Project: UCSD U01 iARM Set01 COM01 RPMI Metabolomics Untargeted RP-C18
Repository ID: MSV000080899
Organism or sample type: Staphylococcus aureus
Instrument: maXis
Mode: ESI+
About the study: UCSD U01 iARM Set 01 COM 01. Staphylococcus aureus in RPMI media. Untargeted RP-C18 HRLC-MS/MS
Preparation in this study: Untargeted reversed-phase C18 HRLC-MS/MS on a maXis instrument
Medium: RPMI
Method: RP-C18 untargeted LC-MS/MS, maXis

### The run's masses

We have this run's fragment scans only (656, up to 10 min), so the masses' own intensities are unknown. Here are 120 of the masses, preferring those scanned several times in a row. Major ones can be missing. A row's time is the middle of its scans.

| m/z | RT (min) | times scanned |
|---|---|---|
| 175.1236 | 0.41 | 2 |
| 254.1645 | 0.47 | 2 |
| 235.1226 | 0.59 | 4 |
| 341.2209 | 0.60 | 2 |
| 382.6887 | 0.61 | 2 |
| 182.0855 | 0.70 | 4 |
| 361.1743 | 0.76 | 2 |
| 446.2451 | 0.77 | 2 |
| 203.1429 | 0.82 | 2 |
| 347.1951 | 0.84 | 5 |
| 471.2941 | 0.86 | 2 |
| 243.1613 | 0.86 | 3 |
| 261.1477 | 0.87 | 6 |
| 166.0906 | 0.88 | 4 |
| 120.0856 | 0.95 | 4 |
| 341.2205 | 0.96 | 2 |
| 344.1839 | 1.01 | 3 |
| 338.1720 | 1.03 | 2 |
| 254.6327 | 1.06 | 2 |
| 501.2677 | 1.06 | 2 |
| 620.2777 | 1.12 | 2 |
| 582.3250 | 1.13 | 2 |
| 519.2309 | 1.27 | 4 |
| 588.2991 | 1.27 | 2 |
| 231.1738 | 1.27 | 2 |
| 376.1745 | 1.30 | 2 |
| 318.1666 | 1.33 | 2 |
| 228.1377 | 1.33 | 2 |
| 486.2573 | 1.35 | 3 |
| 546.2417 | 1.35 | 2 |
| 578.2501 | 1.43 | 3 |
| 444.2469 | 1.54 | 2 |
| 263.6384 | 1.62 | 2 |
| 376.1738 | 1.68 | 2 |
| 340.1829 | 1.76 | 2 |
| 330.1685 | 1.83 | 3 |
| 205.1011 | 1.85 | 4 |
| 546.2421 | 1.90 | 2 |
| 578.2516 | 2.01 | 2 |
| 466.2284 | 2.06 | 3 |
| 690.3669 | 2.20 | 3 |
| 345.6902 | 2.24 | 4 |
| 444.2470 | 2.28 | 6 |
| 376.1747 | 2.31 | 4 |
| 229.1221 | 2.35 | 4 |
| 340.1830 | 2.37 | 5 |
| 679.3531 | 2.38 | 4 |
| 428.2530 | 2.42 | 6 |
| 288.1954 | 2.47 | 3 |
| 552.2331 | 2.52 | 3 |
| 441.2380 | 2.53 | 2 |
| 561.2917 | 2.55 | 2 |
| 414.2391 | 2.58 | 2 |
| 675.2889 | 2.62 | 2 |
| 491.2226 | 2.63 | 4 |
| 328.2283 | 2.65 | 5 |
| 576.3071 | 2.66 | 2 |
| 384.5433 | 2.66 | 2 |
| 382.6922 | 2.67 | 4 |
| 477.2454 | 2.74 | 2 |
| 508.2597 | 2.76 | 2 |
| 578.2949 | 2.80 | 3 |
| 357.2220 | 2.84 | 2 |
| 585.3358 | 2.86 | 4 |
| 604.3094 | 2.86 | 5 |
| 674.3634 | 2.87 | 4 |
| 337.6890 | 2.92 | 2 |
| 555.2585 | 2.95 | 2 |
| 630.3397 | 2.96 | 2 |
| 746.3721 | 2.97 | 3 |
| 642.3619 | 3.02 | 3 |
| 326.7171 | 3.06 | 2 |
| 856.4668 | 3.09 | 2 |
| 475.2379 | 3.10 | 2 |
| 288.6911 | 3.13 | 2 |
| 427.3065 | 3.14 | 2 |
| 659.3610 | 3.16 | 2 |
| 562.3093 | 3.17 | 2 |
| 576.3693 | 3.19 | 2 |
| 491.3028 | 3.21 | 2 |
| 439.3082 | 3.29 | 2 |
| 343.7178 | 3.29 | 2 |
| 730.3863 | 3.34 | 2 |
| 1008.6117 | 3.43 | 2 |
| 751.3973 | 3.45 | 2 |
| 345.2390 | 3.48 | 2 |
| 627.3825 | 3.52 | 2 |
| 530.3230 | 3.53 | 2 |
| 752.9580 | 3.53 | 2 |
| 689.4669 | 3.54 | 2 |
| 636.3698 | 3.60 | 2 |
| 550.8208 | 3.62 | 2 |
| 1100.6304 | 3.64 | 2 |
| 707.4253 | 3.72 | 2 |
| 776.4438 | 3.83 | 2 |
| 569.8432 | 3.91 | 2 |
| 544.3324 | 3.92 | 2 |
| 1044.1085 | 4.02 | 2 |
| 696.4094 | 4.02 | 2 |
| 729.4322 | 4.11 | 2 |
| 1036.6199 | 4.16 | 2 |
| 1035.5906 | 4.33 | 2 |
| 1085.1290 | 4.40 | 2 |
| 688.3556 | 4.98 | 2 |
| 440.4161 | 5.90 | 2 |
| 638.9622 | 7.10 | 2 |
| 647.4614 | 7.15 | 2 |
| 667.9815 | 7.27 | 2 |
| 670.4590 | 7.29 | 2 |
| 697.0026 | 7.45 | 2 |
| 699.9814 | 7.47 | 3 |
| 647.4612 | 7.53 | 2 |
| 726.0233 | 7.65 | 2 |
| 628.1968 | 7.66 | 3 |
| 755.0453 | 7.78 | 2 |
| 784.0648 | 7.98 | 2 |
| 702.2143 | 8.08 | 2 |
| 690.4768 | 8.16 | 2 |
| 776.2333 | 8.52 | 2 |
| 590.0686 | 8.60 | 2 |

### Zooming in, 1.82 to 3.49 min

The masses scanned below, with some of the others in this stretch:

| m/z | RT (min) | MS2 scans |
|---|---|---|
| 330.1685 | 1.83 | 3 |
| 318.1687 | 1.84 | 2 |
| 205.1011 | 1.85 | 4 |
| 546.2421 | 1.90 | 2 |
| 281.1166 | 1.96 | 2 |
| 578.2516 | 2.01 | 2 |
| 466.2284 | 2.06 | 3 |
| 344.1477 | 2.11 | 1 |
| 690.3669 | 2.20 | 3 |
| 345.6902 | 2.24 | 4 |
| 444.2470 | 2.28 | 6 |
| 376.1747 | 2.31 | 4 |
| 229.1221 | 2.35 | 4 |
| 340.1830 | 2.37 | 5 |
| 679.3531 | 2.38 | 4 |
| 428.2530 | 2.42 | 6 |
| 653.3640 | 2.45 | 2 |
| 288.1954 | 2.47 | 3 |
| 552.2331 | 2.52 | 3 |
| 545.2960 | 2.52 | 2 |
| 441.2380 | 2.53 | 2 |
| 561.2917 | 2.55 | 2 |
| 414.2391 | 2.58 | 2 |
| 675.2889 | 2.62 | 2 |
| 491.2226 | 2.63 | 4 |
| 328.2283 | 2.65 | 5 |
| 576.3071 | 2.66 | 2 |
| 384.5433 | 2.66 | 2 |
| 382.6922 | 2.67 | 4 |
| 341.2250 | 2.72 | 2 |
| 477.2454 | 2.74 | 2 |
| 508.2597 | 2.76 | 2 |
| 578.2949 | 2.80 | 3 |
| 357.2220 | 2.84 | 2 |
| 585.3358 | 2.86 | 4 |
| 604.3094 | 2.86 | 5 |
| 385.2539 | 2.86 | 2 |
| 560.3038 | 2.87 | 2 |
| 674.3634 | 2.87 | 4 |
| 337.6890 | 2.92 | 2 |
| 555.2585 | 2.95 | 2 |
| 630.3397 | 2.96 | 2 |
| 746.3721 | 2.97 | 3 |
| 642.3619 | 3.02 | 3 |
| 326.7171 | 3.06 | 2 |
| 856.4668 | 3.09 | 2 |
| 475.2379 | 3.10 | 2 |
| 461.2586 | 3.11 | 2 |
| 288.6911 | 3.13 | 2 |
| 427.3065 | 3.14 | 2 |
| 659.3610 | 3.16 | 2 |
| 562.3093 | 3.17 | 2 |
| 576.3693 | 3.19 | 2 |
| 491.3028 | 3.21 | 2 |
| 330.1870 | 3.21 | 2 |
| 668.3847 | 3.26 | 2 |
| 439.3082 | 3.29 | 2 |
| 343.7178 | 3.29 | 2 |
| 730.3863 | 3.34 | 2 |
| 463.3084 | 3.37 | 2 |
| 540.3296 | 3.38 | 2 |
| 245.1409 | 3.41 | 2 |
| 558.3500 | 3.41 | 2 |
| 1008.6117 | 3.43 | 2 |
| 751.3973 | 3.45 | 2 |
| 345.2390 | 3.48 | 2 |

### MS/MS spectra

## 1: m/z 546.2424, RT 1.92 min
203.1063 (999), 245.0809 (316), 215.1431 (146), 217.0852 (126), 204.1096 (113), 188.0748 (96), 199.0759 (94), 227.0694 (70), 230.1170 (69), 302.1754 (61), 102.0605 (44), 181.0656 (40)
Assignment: Peaks explained: 217.0852 C13H13O3+, 215.1431 C15H19O+, 203.1063 C13H15O2+. Likely formula C22H35N5O11 ([M+H]+, ion C22H36N5O11+).
Ranked candidates for C22H35N5O11 [M+H]+: 13% CC(C)C(NC(=O)C(CCC(=O)O)NC(=O)C(N)CC(=O)O)C(=O)N1CCCC1C(=O)NC(CO)C(=O)O (in silico) | 4% CC(C)C(NC(=O)C(CC(=O)O)NC(=O)C(N)CCC(=O)O)C(=O)N1CCCC1C(=O)NC(CO)C(=O)O (in silico) | 83% none of these

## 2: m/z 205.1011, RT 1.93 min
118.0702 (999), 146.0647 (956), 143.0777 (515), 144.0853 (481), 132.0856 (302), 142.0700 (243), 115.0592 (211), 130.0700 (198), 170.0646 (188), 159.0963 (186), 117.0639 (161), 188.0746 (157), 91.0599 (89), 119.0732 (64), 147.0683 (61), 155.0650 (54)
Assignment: Mass differences fit NH3 to 188.0746, H2O + NH3 to 170.0646, CH2O2 to 159.0963, C2H5NO2 to 130.0700. Formula candidates: C8H17N2O2S+, score 0.89. If right, neutral C8H16N2O2S, [M+H]+. Under C8H17N2O2S+: assigned product ions: 146.0647 C6H12NOS+, 144.0853 C7H14NS+, 118.0702 C5H12NS+. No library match.

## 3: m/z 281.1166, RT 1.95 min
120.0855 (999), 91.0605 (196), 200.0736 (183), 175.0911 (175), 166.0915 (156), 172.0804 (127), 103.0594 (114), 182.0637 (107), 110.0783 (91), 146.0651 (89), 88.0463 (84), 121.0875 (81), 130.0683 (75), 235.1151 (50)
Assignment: [M+H]+ of C13H16N2O5; probably Asp-Phe, NC(CC(=O)O)C(=O)NC(Cc1ccccc1)C(=O)O or a near isomer.

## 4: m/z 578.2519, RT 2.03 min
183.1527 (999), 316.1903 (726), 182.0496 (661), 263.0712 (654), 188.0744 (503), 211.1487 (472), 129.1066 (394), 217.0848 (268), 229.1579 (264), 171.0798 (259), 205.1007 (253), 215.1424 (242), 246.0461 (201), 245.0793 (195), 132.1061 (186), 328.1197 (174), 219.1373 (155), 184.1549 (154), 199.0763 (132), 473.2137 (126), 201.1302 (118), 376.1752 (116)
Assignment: Likely formula C23H39N5O10S ([M+H]+, ion C23H40N5O10S+). This scan alone may not settle the call.

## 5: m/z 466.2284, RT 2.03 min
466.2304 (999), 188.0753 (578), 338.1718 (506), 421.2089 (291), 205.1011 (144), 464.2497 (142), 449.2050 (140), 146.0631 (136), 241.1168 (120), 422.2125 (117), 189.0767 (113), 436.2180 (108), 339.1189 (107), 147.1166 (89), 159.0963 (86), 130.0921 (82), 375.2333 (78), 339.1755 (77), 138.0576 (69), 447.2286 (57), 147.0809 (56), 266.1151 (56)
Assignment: Mass differences fit CH2O to 436.2180, CH3NO to 421.2089. Fragment formulas: 449.2050 C19H30N4NaO7+, 436.2180 C18H31N5NaO6+, 421.2089 C18H30N4NaO6+, 147.1166 C11H15+. Likely formula C19H33N5O7 ([M+Na]+, ion C19H33N5NaO7+).

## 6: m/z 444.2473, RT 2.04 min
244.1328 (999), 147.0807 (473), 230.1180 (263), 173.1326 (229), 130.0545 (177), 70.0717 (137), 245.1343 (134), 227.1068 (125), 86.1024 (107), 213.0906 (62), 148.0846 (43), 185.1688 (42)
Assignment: Likely formula C19H33N5O7 ([M+H]+, ion C19H34N5O7+). This scan alone may not settle the call.
Ranked candidates for C19H33N5O7 [M+H]+: 10% CCC(C)C(NC(=O)C(N)CO)C(=O)N1CCCC1C(=O)NC(CCC(N)=O)C(=O)O (in silico) | 5% CC(C)CC(NC(=O)C(N)CO)C(=O)N1CCCC1C(=O)NC(CCC(N)=O)C(=O)O (in silico) | 85% none of these

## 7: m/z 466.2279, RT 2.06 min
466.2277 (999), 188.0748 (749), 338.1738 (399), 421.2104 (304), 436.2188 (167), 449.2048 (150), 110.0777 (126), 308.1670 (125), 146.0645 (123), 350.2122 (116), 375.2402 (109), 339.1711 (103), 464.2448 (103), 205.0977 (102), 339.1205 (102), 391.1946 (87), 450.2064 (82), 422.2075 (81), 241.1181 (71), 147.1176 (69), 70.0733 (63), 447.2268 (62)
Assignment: Mass differences fit CH2O to 436.2188, C2H5NO2 to 391.1946. Likely formula C19H33N5O7 ([M+Na]+, ion C19H33N5NaO7+).

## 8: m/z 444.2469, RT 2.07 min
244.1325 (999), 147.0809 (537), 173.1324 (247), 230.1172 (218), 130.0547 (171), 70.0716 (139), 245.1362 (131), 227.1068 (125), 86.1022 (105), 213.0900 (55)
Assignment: Likely formula C19H33N5O7 ([M+H]+, ion C19H34N5O7+). This scan alone may not settle the call.
Ranked candidates for C19H33N5O7 [M+H]+: 10% CCC(C)C(NC(=O)C(N)CO)C(=O)N1CCCC1C(=O)NC(CCC(N)=O)C(=O)O (in silico) | 5% CC(C)CC(NC(=O)C(N)CO)C(=O)N1CCCC1C(=O)NC(CCC(N)=O)C(=O)O (in silico) | 85% none of these

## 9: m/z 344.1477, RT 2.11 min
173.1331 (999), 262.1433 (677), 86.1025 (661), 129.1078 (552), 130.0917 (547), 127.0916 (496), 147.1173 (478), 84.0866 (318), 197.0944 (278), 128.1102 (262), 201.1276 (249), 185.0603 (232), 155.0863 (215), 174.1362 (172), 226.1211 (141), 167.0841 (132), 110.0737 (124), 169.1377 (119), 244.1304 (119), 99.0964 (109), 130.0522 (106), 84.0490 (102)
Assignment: No formula scored well. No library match.

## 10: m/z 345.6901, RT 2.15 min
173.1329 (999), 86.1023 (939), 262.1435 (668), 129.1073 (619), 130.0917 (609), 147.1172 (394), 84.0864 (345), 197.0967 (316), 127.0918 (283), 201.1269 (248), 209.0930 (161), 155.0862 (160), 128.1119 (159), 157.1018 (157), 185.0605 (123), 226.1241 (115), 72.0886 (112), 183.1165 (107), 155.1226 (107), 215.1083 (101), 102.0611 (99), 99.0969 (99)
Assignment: No formula scored well. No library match.

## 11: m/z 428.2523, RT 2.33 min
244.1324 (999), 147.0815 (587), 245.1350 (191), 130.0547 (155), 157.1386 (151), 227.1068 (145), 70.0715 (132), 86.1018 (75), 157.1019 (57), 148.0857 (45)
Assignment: Assigned ions: 227.1068 C15H15O2+, 157.1019 C12H13+, 147.0815 C10H11O+. Tentative composition C19H34N5O6+.
Ranked candidates for C19H33N5O6 [M+H]+: 9% CCC(C)C(NC(=O)C(C)N)C(=O)N1CCCC1C(=O)NC(CCC(N)=O)C(=O)O (in silico) | 4% CC(C)CC(NC(=O)C(C)N)C(=O)N1CCCC1C(=O)NC(CCC(N)=O)C(=O)O (in silico) | 87% none of these

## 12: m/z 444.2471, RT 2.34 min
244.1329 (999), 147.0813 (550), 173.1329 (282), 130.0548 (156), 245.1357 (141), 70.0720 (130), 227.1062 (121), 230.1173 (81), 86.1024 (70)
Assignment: Likely formula C19H33N5O7 ([M+H]+, ion C19H34N5O7+). This scan alone may not settle the call.
Ranked candidates for C19H33N5O7 [M+H]+: 11% CCC(C)C(NC(=O)C(N)CO)C(=O)N1CCCC1C(=O)NC(CCC(N)=O)C(=O)O (in silico) | 6% CC(C)CC(NC(=O)C(N)CO)C(=O)N1CCCC1C(=O)NC(CCC(N)=O)C(=O)O (in silico) | 83% none of these

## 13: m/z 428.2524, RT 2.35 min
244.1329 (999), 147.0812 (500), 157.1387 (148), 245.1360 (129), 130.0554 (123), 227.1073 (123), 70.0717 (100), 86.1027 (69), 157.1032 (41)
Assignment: Peaks explained: 227.1073 C15H15O2+, 147.0812 C10H11O+. Tentative composition C19H34N5O6+.
Ranked candidates for C19H33N5O6 [M+H]+: 9% CCC(C)C(NC(=O)C(C)N)C(=O)N1CCCC1C(=O)NC(CCC(N)=O)C(=O)O (in silico) | 4% CC(C)CC(NC(=O)C(C)N)C(=O)N1CCCC1C(=O)NC(CCC(N)=O)C(=O)O (in silico) | 87% none of these

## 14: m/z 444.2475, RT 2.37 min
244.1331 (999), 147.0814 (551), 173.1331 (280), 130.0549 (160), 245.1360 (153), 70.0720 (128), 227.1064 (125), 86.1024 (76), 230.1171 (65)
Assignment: Likely formula C19H33N5O7 ([M+H]+, ion C19H34N5O7+). This scan alone may not settle the call.
Ranked candidates for C19H33N5O7 [M+H]+: 11% CCC(C)C(NC(=O)C(N)CO)C(=O)N1CCCC1C(=O)NC(CCC(N)=O)C(=O)O (in silico) | 6% CC(C)CC(NC(=O)C(N)CO)C(=O)N1CCCC1C(=O)NC(CCC(N)=O)C(=O)O (in silico) | 83% none of these

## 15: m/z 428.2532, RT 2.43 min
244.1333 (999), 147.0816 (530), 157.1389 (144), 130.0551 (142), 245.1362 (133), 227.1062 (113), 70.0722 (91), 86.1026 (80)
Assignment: Assigned product ions: 227.1062 C15H15O2+, 147.0816 C10H11O+. Tentative composition C19H34N5O6+.
Ranked candidates for C19H33N5O6 [M+H]+: 9% CCC(C)C(NC(=O)C(C)N)C(=O)N1CCCC1C(=O)NC(CCC(N)=O)C(=O)O (in silico) | 4% CC(C)CC(NC(=O)C(C)N)C(=O)N1CCCC1C(=O)NC(CCC(N)=O)C(=O)O (in silico) | 87% none of these

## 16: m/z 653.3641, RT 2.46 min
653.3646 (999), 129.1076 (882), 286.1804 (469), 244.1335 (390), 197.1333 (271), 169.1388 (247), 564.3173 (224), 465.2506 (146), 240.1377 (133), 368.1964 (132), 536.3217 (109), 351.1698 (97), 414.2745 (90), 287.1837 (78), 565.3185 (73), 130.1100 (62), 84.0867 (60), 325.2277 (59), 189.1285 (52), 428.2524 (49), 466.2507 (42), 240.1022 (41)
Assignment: Assigned ions: 564.3173 C26H42N7O7+, 197.1333 C15H17+. Likely formula C29H48N8O9 ([M+H]+, ion C29H49N8O9+). Class: Polypeptides.
Ranked candidates for C29H48N8O9 [M+H]+: 14% CC(NC(=O)C(NC(=O)C1CCCN1C(=O)C(CCCCN)NC(=O)C(CCC(N)=O)NC(=O)C1CCC(=O)N1)C(C)C)C(=O)O (in silico) | 86% none of these

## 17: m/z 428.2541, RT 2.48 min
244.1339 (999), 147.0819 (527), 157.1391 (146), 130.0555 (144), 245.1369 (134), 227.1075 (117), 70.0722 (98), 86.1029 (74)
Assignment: Fragments: 227.1075 C15H15O2+, 147.0819 C10H11O+. Tentative composition C19H34N5O6+. Some main peaks are unassigned, so the spectrum may be mixed.

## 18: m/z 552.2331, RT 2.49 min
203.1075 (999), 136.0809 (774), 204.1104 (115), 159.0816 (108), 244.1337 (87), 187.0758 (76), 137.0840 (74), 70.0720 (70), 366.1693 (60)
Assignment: Likely formula C24H33N5O10 ([M+H]+, ion C24H34N5O10+). Class: Polypeptides. This scan alone may not settle the call.
Ranked candidates for C24H33N5O10 [M+H]+: 49% CC(NC(=O)C(N)CC(=O)O)C(=O)NC(Cc1ccc(O)cc1)C(=O)N1CCCC1C(=O)NC(CO)C(=O)O | 51% none of these

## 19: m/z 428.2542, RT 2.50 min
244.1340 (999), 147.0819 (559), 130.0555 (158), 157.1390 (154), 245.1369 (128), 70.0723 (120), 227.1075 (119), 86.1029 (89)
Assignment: Assigned product ions: 227.1075 C15H15O2+, 147.0819 C10H11O+. Tentative composition C19H34N5O6+. Some main peaks are unassigned, so the spectrum may be mixed.

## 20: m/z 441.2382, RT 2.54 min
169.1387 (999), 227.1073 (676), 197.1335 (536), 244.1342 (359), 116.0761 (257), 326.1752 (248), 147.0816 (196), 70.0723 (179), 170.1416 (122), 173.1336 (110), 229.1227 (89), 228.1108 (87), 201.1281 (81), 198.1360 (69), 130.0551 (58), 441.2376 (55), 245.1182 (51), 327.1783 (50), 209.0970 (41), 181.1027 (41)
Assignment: Tentative composition C20H33N4O7+. This spectrum alone may not be enough to confirm it.

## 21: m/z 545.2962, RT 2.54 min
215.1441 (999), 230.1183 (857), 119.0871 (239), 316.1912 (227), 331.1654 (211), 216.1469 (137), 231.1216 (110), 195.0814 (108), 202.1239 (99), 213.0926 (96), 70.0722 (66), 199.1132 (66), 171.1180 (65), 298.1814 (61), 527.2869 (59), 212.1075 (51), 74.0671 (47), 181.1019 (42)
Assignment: Likely formula C23H40N6O9 ([M+H]+, ion C23H41N6O9+). Class: Carboxylic acids and derivatives. This scan alone may not settle the call.
Ranked candidates for C23H40N6O9 [M+H]+: 19% CC(C)C(NC(=O)C1CCCN1C(=O)C(NC(=O)C(CCC(N)=O)NC(=O)C(N)C(C)O)C(C)O)C(=O)O (in silico) | 81% none of these

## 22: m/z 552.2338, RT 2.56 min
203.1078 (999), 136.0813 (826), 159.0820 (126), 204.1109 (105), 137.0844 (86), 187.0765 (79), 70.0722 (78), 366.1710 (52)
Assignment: Likely formula C24H33N5O10 ([M+H]+, ion C24H34N5O10+). Class: Polypeptides. This scan alone may not settle the call.
Ranked candidates for C24H33N5O10 [M+H]+: 44% CC(NC(=O)C(N)CC(=O)O)C(=O)NC(Cc1ccc(O)cc1)C(=O)N1CCCC1C(=O)NC(CO)C(=O)O | 56% none of these

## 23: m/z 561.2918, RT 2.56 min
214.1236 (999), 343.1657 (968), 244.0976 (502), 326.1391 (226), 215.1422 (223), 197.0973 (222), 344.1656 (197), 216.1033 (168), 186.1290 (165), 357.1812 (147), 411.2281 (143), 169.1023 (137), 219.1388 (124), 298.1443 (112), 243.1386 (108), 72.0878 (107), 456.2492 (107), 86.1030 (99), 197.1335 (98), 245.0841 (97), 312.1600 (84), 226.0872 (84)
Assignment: Likely formula C23H40N6O10 ([M+H]+, ion C23H41N6O10+). This scan alone may not settle the call.

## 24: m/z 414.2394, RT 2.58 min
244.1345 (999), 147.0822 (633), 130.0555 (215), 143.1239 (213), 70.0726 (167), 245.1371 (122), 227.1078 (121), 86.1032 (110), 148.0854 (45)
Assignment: Likely formula C18H31N5O6 ([M+H]+, ion C18H32N5O6+). Class: Polypeptides. This scan alone may not settle the call.
Ranked candidates for C18H31N5O6 [M+H]+: 9% CCC(C)C(NC(=O)CN)C(=O)N1CCCC1C(=O)NC(CCC(N)=O)C(=O)O (in silico) | 4% CC(C)CC(NC(=O)CN)C(=O)N1CCCC1C(=O)NC(CCC(N)=O)C(=O)O (in silico) | 87% none of these

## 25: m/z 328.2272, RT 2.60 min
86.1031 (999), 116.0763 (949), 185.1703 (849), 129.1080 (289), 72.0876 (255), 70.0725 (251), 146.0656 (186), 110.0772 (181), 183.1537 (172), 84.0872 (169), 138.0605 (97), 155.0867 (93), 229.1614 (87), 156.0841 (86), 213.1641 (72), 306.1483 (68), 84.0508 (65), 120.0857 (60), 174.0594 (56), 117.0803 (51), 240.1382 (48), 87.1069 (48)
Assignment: Tentative composition C16H30N3O4+. Some main peaks are unassigned, so the spectrum may be mixed.

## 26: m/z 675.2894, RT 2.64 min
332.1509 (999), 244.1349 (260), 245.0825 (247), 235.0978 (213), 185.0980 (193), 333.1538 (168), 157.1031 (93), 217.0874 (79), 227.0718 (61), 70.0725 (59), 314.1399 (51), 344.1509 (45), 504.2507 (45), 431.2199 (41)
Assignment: Likely formula C27H42N6O14 ([M+H]+, ion C27H43N6O14+). This scan alone may not settle the call.

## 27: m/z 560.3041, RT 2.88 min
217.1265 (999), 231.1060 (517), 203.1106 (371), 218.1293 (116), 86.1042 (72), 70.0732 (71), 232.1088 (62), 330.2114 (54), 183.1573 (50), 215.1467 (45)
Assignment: Formula candidates: C31H46NO6S+, score 0.09. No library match.

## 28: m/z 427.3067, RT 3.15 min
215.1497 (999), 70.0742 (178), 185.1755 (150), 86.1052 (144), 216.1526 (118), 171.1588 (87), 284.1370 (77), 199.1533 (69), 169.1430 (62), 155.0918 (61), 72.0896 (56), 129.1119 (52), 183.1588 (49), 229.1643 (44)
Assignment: No formula scored well. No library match.

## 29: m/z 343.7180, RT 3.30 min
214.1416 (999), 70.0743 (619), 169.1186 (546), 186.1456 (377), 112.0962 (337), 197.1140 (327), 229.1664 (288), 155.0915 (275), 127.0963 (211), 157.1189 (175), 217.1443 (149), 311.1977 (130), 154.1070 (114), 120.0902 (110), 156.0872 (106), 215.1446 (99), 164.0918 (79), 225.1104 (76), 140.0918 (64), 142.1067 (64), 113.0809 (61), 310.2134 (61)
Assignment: No formula scored well. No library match.

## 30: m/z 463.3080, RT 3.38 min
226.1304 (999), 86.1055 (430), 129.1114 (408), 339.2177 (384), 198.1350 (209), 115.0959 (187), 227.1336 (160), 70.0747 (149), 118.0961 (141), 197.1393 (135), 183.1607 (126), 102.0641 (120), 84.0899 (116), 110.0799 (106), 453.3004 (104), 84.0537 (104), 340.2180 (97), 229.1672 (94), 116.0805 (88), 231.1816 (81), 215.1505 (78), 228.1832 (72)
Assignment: No formula scored well. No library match.

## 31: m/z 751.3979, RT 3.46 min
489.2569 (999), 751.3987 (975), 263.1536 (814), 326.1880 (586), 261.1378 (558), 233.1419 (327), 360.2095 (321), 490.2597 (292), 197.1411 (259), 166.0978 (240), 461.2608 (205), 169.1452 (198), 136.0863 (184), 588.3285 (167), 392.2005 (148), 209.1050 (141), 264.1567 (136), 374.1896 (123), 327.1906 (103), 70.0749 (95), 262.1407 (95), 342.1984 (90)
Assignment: No formula scored well. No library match.

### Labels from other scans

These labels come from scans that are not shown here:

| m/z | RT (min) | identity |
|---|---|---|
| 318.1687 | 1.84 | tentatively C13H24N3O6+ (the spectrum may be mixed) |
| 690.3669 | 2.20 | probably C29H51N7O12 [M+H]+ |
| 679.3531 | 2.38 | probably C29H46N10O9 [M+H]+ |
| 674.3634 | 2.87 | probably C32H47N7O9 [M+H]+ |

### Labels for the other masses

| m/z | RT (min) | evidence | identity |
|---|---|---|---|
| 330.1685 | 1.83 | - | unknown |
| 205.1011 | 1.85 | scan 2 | unknown |
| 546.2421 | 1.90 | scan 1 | probably C22H35N5O11 [M+H]+ |
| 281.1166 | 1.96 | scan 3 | likely Asp-Phe or an isomer, C13H16N2O5 [M+H]+ |
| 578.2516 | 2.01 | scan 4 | probably C23H39N5O10S [M+H]+ |
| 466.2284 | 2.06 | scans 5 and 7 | probably C19H33N5O7 [M+Na]+ |
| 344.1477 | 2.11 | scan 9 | unknown |
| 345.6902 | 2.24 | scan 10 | unknown |
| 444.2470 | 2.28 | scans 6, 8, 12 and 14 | probably C19H33N5O7 [M+H]+ |
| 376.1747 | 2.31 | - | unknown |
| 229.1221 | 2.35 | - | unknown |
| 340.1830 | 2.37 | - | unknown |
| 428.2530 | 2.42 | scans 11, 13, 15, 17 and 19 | tentatively C19H34N5O6+ |
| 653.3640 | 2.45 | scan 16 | probably C29H48N8O9 [M+H]+ |
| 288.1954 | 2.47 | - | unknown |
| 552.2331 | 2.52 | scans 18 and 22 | probably C24H33N5O10 [M+H]+ |
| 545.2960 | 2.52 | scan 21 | probably C23H40N6O9 [M+H]+ |
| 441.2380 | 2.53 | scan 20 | tentatively C20H33N4O7+ |
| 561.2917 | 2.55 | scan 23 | probably C23H40N6O10 [M+H]+ |
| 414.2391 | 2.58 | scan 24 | probably C18H31N5O6 [M+H]+ |
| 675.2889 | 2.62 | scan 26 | probably C27H42N6O14 [M+H]+ |
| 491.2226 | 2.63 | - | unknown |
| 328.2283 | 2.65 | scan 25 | tentatively C16H30N3O4+ (the spectrum may be mixed) |
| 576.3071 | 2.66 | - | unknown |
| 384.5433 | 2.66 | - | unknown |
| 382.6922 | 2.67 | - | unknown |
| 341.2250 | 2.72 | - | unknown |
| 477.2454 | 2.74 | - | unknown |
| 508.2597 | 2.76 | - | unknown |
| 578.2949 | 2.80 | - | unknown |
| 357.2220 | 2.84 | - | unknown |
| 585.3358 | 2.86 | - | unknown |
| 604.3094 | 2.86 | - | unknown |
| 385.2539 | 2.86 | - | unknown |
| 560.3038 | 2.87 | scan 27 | unknown |
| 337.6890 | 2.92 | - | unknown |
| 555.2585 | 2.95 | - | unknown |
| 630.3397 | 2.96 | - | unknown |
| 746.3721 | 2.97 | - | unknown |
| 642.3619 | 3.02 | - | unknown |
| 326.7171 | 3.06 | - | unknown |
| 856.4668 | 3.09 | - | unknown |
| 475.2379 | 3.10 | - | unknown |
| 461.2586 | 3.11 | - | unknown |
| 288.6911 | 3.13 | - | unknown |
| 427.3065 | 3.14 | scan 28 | unknown |
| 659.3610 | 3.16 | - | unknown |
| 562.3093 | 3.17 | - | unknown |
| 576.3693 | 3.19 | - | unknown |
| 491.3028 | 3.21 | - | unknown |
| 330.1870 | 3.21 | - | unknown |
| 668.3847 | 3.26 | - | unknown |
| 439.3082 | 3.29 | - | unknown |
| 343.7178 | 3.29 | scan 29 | unknown |
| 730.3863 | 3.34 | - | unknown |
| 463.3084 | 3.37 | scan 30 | unknown |
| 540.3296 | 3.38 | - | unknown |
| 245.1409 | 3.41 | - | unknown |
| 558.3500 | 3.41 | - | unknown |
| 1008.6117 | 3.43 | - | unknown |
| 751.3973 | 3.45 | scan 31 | unknown |
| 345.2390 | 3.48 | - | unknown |